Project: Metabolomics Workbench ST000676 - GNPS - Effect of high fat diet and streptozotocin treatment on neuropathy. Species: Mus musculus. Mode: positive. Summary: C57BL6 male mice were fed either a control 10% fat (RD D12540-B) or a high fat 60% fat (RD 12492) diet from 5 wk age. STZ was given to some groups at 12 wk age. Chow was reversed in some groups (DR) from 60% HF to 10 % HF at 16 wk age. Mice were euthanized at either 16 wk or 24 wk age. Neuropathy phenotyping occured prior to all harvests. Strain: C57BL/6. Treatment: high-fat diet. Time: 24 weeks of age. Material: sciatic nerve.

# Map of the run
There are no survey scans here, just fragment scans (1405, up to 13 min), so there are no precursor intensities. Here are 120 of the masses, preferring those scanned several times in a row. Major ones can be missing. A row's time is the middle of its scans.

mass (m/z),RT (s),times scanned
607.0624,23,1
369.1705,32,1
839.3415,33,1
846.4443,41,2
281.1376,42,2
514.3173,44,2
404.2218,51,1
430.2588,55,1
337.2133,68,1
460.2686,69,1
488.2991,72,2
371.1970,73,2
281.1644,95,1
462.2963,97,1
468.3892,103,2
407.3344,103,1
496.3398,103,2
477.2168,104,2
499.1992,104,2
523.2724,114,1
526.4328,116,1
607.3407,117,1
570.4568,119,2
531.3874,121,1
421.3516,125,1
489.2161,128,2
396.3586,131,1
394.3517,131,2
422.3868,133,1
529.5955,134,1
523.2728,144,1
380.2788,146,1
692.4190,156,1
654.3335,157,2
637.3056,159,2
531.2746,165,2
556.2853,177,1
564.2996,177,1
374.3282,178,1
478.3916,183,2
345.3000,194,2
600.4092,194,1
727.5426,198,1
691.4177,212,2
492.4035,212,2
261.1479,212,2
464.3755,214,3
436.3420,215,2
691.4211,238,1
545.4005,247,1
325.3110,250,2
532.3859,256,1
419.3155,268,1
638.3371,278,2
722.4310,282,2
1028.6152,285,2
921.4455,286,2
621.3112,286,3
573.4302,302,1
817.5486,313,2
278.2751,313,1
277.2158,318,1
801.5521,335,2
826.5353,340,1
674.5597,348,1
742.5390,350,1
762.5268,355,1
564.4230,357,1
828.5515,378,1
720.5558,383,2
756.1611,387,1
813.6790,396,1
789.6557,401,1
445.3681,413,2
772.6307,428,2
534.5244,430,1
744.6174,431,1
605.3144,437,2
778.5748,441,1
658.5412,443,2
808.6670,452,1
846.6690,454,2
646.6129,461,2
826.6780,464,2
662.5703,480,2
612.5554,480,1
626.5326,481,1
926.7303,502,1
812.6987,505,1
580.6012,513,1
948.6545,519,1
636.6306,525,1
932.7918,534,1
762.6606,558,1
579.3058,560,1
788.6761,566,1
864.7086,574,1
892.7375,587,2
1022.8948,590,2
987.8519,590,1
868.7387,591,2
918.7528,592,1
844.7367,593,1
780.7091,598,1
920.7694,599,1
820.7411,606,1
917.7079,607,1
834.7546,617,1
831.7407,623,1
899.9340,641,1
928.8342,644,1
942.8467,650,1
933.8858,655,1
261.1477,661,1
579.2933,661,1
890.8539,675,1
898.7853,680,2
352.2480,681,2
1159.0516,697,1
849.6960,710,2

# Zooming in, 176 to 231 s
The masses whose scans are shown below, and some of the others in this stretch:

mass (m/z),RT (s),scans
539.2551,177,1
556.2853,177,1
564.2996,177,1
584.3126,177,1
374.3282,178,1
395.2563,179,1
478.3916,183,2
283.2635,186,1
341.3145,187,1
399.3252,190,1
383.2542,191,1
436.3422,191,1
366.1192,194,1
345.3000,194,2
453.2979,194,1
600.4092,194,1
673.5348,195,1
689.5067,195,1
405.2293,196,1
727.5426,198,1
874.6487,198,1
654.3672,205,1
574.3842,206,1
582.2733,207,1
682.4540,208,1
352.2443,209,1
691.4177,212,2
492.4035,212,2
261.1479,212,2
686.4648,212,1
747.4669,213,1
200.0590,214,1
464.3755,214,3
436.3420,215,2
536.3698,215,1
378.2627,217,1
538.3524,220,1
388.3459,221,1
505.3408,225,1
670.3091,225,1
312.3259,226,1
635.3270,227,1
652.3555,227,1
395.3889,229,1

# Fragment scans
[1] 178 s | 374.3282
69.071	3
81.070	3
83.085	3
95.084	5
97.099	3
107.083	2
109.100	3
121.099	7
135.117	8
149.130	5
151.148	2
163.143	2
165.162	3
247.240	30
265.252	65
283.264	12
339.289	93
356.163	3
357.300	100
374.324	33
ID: [M+NH4]+ of MG 18:1, C21H40O4. (p = 0.91).
Peaks:
- 95.084 C7H11+
- 135.117 C10H15+
- 247.240 C18H31+
- 265.252 C18H33O+
- 283.264 C18H35O2+ loss of C3H9NO2
- 339.289 C21H39O3+ loss of H2O + NH3
- 357.300 C21H41O4+ loss of NH3
- 374.324 C21H44NO4+ (precursor)

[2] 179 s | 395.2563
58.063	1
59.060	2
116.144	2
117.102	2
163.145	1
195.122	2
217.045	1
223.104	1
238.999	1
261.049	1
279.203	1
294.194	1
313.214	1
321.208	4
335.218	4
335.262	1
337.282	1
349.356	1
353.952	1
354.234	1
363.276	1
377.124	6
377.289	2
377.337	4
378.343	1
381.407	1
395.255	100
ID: Elutes with scan 1, and together they fit one molecule, C21H40O4, as [M+NH4]+ there and [M+K]+ here. From this scan alone: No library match. No confident formula. Small ions: 117.102 C5H13N2O+, 59.060 C2H7N2+.

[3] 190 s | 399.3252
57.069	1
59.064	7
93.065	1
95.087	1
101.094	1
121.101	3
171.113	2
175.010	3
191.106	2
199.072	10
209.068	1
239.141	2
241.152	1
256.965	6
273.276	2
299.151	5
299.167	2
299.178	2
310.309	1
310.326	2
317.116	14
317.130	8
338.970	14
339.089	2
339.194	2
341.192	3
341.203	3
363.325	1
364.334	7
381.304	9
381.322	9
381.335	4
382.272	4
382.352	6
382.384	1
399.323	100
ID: Composition C27H43O2+; not identified further. A better scan would help confirm this.

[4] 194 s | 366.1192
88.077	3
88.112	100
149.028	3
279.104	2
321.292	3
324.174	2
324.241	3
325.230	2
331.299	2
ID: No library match. Tentative formulas, best first: C12H25NNaO8S+ 0.33. Small ions: 88.112 C5H14N+.

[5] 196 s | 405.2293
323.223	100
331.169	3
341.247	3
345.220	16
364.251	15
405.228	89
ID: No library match. Tentative formulas, best first: C24H29N4O2+ 0.28; C23H34ClN2O2+ 0.11.

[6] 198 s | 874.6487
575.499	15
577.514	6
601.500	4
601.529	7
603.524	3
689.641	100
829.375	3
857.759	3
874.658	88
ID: Fragments are those of a phosphatidylserine. Mass fits PS 42:1, C48H92NO10P, as [M+H]+.
Peaks:
- 575.499 C37H67O4+
- 601.529 C36H74O4P+
- 689.641 C45H85O4+
- 874.658 C48H93NO10P+ (precursor)

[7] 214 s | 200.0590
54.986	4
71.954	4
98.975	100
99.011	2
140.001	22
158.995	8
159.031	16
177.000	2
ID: Probably not a sample metabolite as such: calcium adduct ion, CaC7H14NO3+. (p = 0.58)

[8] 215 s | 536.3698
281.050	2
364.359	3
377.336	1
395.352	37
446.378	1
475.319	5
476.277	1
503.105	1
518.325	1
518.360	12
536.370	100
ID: LPE 22:1, C27H54NO7P, [M+H]+; lysophosphatidylethanolamine by its class-specific fragments. Double-bond position and branching are not determined.
Peaks:
- 395.352 C25H47O3+
- 475.319 C25H48O6P+ loss of C2H7NO
- 518.360 C27H53NO6P+ loss of H2O
- 536.370 C27H55NO7P+ (precursor)

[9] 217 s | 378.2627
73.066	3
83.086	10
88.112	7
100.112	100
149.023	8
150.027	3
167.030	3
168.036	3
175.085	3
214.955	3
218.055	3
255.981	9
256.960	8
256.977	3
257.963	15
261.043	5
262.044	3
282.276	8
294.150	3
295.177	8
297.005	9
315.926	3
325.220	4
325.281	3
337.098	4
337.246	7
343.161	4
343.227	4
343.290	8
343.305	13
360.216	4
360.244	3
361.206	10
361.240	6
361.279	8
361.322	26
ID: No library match. Tentative formulas, best first: C22H36NO4+ 0.23. Small ions: 100.112 C6H14N+, 88.112 C5H14N+.

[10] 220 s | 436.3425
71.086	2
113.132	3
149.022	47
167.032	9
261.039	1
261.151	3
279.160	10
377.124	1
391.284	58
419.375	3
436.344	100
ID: Likely formula C26H42O4 ([M+NH4]+, ion C26H46NO4+). (p = 0.94). Class: Benzene and substituted derivatives.
Peaks:
- 113.132 C8H17+
- 149.022 C8H5O3+
- 167.032 C8H7O4+
- 391.284 C24H39O4+ loss of C2H7N
- 436.344 C26H46NO4+ (precursor)

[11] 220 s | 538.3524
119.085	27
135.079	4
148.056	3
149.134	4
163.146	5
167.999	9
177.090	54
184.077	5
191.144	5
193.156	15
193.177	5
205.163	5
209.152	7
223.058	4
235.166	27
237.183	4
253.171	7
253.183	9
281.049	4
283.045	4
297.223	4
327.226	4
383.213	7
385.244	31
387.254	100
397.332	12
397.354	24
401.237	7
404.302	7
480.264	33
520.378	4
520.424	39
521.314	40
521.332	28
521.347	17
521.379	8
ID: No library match. No confident formula. Losses from the precursor: C2H8NO4P to 397.332. Small ions: 119.085 C9H11+.

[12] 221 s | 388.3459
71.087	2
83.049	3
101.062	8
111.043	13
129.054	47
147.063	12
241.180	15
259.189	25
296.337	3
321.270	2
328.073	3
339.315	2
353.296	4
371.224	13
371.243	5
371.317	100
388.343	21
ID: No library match. No confident formula. Losses from the precursor: NH3 to 371.317. Small ions: 129.054 C6H9O3+.

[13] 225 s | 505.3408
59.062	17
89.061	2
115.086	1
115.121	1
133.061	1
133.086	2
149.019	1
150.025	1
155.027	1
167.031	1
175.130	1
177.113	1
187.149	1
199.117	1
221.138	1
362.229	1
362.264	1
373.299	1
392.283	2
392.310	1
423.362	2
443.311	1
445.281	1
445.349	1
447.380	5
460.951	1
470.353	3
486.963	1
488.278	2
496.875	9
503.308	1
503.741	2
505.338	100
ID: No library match. No confident formula. Small ions: 133.086 C6H13O3+, 115.086 C5H11N2O+.

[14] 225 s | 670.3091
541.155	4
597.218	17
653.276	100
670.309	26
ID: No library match. Tentative formulas, best first: C32H48NO14+ 0.17.

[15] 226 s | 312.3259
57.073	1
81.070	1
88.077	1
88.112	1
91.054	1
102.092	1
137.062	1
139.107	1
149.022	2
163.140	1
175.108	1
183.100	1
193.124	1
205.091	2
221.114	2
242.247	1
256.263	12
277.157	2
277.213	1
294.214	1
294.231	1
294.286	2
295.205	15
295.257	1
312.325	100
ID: Likely formula C20H41NO ([M+H]+, ion C20H42NO+).

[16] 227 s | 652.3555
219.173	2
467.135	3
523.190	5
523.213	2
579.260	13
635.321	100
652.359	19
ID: Ion formula probably C34H56NO7P2+. (p = 0.57).
Peaks:
- 579.260 C30H45O7P2+ loss of C4H11N
- 635.321 C34H53O7P2+ loss of NH3

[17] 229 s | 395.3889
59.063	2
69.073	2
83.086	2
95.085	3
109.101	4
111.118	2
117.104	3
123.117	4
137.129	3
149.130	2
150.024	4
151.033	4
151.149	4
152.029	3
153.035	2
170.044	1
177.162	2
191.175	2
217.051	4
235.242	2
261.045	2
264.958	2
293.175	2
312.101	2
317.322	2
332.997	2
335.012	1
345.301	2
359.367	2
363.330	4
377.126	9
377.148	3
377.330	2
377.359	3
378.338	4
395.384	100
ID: Ion formula probably C26H51O2+. A better scan would help confirm this.

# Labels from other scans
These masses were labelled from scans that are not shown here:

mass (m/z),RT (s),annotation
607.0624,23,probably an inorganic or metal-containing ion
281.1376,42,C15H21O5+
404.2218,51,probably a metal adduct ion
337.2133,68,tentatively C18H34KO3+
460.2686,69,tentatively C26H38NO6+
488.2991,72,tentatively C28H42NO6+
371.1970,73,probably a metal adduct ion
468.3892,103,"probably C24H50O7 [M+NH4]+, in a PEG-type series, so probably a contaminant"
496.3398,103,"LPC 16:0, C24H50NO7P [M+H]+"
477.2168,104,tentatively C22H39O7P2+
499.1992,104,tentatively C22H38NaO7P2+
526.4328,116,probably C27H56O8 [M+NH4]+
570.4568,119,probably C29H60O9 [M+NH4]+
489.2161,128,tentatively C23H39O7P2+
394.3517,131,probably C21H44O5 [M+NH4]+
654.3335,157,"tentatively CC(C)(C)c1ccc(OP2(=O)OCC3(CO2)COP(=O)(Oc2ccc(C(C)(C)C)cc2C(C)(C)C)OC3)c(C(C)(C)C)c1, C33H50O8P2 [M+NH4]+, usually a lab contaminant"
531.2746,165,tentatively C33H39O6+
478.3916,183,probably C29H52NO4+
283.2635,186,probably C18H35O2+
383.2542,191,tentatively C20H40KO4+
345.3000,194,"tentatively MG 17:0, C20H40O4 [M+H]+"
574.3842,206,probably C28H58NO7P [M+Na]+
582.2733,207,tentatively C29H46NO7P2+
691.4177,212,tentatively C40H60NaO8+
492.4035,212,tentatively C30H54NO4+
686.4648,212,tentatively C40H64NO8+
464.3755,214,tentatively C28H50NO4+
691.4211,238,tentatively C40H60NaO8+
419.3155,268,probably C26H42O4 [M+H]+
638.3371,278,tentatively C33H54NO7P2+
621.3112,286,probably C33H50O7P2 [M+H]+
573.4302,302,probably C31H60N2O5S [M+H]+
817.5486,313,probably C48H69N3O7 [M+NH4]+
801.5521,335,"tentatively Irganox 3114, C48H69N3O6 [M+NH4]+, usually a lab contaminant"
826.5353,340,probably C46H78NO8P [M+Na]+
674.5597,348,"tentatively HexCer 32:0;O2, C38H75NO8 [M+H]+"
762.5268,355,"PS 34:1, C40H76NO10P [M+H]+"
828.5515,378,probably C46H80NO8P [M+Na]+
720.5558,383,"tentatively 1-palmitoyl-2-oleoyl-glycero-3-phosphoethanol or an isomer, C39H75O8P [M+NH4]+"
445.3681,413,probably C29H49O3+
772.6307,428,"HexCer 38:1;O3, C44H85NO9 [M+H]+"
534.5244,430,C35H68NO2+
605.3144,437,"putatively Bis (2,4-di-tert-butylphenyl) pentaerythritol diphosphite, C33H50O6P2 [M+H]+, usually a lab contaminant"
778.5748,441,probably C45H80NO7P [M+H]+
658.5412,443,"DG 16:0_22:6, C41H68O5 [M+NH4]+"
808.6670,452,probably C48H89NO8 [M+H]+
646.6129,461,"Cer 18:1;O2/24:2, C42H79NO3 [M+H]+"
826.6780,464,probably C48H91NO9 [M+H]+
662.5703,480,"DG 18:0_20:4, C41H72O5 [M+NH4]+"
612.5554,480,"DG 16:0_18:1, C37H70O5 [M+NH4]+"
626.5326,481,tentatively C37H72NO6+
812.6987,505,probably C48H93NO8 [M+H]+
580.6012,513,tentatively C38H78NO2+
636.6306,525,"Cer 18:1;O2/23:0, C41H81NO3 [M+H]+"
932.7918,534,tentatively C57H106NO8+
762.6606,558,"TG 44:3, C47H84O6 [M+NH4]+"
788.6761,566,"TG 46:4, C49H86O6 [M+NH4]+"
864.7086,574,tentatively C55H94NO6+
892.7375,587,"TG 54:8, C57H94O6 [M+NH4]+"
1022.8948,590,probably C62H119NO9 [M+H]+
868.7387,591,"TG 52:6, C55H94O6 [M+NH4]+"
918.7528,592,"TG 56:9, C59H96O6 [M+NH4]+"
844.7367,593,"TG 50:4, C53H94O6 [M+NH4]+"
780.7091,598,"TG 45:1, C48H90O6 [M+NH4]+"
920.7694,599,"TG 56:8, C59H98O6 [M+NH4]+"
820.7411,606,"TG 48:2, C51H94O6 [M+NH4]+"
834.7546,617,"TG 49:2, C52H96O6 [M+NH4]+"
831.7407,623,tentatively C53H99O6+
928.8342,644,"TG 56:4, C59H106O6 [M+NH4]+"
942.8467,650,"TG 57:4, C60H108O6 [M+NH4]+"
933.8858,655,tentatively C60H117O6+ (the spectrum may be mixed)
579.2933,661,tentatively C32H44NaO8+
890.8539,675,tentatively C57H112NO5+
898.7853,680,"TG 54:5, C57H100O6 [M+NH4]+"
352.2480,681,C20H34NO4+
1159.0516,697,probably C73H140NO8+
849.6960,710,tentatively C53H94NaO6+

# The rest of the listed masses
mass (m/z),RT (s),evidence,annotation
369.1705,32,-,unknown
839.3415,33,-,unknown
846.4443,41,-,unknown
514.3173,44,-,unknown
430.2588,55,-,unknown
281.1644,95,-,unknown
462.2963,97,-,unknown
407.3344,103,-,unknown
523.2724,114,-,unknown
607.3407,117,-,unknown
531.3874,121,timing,probably [M+Na]+ of the molecule that gives 526.4328 (C27H56O8)
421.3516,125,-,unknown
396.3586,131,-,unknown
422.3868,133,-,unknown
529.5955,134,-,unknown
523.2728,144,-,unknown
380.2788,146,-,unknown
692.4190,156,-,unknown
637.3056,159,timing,"probably [M+H]+ of the molecule that gives 654.3335 (C33H50O8P2), usually a lab contaminant"
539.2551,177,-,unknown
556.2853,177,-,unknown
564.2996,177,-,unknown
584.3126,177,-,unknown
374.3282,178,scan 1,"MG 18:1, C21H40O4 [M+NH4]+"
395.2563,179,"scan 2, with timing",probably [M+K]+ of the molecule that gives 374.3282 (MG 18:1)
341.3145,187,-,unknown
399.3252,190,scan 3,probably C27H43O2+
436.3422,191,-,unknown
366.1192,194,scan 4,unknown
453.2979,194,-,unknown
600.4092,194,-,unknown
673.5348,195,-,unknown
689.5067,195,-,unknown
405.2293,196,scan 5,unknown
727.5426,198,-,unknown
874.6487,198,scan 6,"PS 42:1, C48H92NO10P [M+H]+"
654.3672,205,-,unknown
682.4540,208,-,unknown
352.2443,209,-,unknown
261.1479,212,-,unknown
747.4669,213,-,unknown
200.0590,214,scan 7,probably a calcium adduct ion
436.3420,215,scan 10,probably C26H42O4 [M+NH4]+
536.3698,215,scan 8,"LPE 22:1, C27H54NO7P [M+H]+"
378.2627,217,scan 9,unknown
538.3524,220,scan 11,unknown
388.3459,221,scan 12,unknown
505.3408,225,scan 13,unknown
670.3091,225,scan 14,unknown
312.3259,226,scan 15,probably C20H41NO [M+H]+
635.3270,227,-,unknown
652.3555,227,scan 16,tentatively C34H56NO7P2+
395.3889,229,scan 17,tentatively C26H51O2+
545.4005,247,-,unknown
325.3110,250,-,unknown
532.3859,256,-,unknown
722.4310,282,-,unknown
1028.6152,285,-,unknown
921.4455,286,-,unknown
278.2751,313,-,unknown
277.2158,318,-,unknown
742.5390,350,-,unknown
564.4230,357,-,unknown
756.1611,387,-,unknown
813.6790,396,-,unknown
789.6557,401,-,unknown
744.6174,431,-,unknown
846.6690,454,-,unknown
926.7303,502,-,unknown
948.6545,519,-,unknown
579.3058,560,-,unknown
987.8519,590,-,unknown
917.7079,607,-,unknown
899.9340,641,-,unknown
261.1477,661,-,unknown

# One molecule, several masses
- At 116 s, 2 masses probably come from one molecule, C27H56O8: 526.4328 [M+NH4]+ and 531.3874 [M+Na]+.
- At 157 s, 2 masses probably come from one molecule, tentatively CC(C)(C)c1ccc(OP2(=O)OCC3(CO2)COP(=O)(Oc2ccc(C(C)(C)C)cc2C(C)(C)C)OC3)c(C(C)(C)C)c1 (C33H50O8P2), usually a lab contaminant: 654.3335 [M+NH4]+ and 637.3056 [M+H]+.
- At 178 s, 2 masses probably come from one molecule, MG 18:1 (C21H40O4): 374.3282 [M+NH4]+ and 395.2563 [M+K]+.